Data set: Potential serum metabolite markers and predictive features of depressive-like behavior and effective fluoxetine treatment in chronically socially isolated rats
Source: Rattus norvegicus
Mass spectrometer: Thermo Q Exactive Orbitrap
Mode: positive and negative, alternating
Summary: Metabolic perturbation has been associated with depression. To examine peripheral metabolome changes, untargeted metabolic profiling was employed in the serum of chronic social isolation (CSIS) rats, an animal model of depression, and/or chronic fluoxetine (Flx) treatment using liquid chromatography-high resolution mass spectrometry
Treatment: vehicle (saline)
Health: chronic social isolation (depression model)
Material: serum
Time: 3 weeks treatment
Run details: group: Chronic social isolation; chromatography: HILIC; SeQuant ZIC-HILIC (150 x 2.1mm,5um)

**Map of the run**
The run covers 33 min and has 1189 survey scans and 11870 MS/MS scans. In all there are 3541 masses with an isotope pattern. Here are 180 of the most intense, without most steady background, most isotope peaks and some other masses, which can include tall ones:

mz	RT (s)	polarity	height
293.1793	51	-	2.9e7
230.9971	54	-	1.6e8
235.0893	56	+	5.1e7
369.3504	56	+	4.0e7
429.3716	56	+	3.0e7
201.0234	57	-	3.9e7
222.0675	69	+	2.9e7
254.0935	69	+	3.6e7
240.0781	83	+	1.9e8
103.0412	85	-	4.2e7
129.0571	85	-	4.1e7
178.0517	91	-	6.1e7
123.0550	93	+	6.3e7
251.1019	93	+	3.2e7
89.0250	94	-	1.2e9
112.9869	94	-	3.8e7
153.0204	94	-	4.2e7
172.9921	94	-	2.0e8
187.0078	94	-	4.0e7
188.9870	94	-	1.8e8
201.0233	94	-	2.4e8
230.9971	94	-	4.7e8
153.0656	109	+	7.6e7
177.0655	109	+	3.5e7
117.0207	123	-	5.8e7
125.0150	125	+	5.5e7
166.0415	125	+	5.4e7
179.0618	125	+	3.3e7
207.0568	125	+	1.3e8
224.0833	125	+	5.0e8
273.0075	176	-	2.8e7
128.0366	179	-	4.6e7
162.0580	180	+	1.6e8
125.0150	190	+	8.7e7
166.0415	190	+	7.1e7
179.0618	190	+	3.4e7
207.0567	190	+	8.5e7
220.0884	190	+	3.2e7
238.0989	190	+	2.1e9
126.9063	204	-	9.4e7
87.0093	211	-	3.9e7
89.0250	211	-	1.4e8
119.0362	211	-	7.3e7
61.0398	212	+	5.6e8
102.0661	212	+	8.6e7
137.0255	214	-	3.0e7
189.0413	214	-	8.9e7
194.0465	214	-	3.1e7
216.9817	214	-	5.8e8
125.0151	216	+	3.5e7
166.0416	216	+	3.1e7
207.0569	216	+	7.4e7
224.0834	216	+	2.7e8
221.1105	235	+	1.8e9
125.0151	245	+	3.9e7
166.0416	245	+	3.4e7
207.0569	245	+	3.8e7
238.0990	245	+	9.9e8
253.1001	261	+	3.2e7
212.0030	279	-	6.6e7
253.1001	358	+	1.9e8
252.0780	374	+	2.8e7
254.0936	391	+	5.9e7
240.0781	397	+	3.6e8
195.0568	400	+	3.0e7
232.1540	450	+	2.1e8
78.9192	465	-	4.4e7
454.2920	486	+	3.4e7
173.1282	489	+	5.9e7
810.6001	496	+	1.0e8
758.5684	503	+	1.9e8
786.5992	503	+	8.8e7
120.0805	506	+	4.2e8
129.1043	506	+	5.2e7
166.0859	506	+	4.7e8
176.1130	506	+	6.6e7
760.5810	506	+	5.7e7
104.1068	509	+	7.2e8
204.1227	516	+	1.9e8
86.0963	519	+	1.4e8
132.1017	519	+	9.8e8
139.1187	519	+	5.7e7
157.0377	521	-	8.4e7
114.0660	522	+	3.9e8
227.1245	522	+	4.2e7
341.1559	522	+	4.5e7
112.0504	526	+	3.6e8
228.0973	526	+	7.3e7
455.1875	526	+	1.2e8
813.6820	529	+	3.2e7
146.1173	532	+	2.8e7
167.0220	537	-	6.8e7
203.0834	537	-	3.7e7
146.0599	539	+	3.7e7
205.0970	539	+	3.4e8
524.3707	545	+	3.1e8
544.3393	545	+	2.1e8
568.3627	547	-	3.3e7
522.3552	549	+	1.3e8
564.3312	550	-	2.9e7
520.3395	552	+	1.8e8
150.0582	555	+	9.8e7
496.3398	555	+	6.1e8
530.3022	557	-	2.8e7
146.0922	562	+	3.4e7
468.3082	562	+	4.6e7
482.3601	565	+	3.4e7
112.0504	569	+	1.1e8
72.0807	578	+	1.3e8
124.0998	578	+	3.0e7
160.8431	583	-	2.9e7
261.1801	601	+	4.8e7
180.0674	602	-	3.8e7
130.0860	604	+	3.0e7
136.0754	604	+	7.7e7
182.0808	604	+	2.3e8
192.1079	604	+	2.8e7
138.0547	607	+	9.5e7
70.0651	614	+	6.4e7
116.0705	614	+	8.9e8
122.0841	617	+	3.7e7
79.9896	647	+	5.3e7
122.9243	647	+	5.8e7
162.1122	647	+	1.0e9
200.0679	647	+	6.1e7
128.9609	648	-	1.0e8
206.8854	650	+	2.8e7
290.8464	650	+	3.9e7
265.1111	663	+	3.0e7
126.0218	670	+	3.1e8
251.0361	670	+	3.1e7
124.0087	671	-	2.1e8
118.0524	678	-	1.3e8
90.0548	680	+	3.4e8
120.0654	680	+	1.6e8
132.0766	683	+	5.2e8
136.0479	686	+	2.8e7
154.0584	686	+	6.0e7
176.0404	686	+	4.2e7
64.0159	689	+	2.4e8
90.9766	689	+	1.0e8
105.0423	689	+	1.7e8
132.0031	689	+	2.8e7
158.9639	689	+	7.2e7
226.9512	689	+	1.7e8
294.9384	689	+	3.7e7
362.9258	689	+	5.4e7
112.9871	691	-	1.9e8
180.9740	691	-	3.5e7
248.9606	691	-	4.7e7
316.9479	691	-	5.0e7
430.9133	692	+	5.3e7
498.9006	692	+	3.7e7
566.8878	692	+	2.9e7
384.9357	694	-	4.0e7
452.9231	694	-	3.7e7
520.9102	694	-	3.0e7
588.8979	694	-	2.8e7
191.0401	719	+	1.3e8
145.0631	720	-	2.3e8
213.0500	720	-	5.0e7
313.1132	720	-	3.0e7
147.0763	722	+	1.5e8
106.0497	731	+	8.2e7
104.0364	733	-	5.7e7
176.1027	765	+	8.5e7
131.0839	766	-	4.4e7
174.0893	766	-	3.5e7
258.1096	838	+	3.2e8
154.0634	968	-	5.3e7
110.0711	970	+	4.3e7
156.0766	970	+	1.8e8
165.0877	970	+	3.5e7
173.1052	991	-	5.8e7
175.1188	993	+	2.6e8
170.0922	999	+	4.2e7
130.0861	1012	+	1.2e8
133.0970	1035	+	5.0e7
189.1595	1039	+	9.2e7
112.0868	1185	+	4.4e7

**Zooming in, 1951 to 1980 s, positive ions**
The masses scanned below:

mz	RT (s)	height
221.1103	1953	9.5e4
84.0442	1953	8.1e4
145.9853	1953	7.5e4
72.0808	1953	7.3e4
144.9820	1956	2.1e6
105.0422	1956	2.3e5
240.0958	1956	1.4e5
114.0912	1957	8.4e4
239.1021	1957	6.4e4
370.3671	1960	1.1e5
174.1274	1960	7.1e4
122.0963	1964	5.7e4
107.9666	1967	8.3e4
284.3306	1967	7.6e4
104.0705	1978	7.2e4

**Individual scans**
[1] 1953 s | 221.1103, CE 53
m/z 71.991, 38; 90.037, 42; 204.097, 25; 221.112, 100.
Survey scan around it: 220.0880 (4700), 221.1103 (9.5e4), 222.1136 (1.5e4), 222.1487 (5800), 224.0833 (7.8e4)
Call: Likely Xylazine, Cc1cccc(C)c1NC1=NCCCS1 (C12H16N2S, [M+H]+).
Ranked candidates for C12H16N2S [M+H]+: Xylazine, Cc1cccc(C)c1NC1=NCCCS1 71%; N-(2,5-dimethylphenyl)-5,6-dihydro-4H-1,3-thiazin-2-amine, Cc1ccc(C)c(NC2=NCCCS2)c1 3%; none of these 26%
Assigned peaks: 71.991 C2H2NS+; 90.037 C3H8NS+; 221.112 C12H17N2S+ precursor

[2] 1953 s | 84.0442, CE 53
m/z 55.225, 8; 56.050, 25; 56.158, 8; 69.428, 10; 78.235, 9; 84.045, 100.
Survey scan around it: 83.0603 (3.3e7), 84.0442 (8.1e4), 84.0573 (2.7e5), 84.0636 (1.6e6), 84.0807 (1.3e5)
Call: Ion formula C4H6NO+; adduct and structure open. A better scan would help confirm this. The spectrum may be mixed.

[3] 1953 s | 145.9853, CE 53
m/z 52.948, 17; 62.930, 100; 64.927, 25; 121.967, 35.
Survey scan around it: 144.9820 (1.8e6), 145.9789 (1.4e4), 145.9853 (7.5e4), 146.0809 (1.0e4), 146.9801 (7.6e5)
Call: Reads as inorganic or metal-containing ion.

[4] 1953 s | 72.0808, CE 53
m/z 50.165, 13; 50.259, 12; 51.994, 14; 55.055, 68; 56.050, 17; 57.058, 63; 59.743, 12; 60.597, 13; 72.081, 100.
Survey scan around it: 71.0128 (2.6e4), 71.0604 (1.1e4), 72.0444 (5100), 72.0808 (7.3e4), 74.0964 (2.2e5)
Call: Ion C4H10N+, likely [M+H]+ of C4H9N; structure open.
Ranked candidates for C4H9N [M+H]+: Pyrrolidine, C1CCNC1 9%; butan-2-imine, CCC(C)=N 4%; 2,3-dimethylaziridine, CC1NC1C 4%; N-methylprop-1-en-2-amine, C=C(C)NC 3%; 2,2-dimethylaziridine, CC1(C)CN1 3%; none of these 77%
Assigned peaks: 55.055 C4H7+; 56.050 C3H6N+; 72.081 C4H10N+ precursor

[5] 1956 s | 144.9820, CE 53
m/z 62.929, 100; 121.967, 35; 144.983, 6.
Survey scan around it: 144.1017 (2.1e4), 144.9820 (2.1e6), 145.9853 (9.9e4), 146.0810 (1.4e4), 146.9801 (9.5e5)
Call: Reads as inorganic or metal-containing ion.

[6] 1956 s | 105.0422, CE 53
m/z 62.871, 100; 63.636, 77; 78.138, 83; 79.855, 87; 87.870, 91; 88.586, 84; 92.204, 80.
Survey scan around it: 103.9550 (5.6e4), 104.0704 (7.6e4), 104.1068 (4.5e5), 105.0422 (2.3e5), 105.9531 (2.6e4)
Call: Ion formula C4H6N2Na+; adduct and structure open. Another ion of the same compound would help confirm this. Some main peaks are unassigned, so the spectrum may be mixed.

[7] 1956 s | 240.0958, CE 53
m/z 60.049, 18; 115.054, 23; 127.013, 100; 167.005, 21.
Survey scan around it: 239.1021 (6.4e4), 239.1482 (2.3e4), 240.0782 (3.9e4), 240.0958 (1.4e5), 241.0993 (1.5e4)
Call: Ion formula C13H17ClNO+; adduct and structure open. What was isolated is the M+2 isotope of that ion.

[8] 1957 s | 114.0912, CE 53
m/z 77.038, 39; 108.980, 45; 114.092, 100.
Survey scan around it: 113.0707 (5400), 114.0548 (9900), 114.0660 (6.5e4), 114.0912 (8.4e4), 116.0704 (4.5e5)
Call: Ion formula probably C6H12NO+. A better scan would help confirm this.

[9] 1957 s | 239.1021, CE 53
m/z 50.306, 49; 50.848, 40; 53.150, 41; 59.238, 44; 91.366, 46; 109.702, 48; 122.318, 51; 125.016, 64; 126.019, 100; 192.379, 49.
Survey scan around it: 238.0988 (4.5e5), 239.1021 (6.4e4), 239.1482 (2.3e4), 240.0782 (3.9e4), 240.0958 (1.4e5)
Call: Ion formula probably C11H15N2O4+. A better scan would help confirm this. Some main peaks are unassigned, so the spectrum may be mixed.

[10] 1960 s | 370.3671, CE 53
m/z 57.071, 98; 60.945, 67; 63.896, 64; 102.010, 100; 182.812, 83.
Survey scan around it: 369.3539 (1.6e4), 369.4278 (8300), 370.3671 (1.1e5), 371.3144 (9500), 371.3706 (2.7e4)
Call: Ion formula probably C23H48NO2+. Some main peaks are unassigned, so the spectrum may be mixed.

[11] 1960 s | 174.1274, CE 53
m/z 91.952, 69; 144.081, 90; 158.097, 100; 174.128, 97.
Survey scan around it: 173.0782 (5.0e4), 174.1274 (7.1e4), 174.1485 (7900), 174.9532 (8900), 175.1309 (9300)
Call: Ion C12H16N+, likely [M+H]+ of C12H15N; structure open.
Assigned peaks: 144.081 C10H10N+; 158.097 C11H12N+; 174.128 C12H16N+ precursor

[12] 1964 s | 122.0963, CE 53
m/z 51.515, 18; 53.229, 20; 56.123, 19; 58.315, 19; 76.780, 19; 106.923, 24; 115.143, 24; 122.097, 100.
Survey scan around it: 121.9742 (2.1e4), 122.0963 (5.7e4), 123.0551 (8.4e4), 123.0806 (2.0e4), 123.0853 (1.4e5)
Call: Ion formula probably C8H12N+. A better scan would help confirm this. Some main peaks are unassigned, so the spectrum may be mixed.

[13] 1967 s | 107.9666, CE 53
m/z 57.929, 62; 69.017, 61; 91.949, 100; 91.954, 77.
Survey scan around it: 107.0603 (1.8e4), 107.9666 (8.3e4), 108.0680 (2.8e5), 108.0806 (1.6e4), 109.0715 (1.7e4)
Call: Reads as inorganic or metal-containing ion. The spectrum may be mixed.

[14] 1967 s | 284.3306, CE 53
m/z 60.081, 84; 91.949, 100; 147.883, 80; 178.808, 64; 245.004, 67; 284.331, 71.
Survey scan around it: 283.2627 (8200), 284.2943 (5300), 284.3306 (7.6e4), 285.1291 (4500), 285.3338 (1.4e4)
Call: Ion formula probably C19H42N+. Some main peaks are unassigned, so the spectrum may be mixed.

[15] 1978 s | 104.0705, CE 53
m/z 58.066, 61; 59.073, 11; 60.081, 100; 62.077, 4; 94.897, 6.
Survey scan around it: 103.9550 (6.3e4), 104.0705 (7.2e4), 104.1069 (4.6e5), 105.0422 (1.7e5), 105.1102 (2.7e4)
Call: Ion C4H10NO2+, likely [M+H]+ of C4H9NO2; structure open. The spectrum may be mixed.
Assigned peaks: 58.066 C3H8N+; 60.081 C3H10N+

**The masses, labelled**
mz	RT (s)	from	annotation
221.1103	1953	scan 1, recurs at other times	likely Xylazine, C12H16N2S [M+H]+ (perhaps background, or a peak's tail)
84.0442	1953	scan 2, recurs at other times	probably C4H6NO+ (the spectrum may be mixed) (perhaps background, or a peak's tail)
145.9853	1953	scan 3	probably an inorganic or metal-containing ion
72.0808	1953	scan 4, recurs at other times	probably C4H9N [M+H]+ (perhaps background, or a peak's tail)
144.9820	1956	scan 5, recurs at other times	probably an inorganic or metal-containing ion (perhaps background, or a peak's tail)
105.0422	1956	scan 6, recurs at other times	probably C4H6N2Na+ (the spectrum may be mixed) (perhaps background, or a peak's tail)
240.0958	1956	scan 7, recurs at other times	perhaps an isotope peak of C13H17ClNO+ (perhaps background, or a peak's tail)
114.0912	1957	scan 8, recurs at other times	tentatively C6H12NO+ (perhaps background, or a peak's tail)
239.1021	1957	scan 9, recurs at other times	tentatively C11H15N2O4+ (the spectrum may be mixed) (perhaps background, or a peak's tail)
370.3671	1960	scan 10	tentatively C23H48NO2+ (the spectrum may be mixed)
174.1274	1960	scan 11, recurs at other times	probably C12H15N [M+H]+ (perhaps background, or a peak's tail)
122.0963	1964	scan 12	tentatively C8H12N+ (the spectrum may be mixed)
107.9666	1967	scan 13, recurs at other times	probably an inorganic or metal-containing ion (perhaps background, or a peak's tail)
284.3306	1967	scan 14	tentatively C19H42N+ (the spectrum may be mixed)
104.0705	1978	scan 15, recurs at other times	probably C4H9NO2 [M+H]+ (the spectrum may be mixed) (perhaps background, or a peak's tail)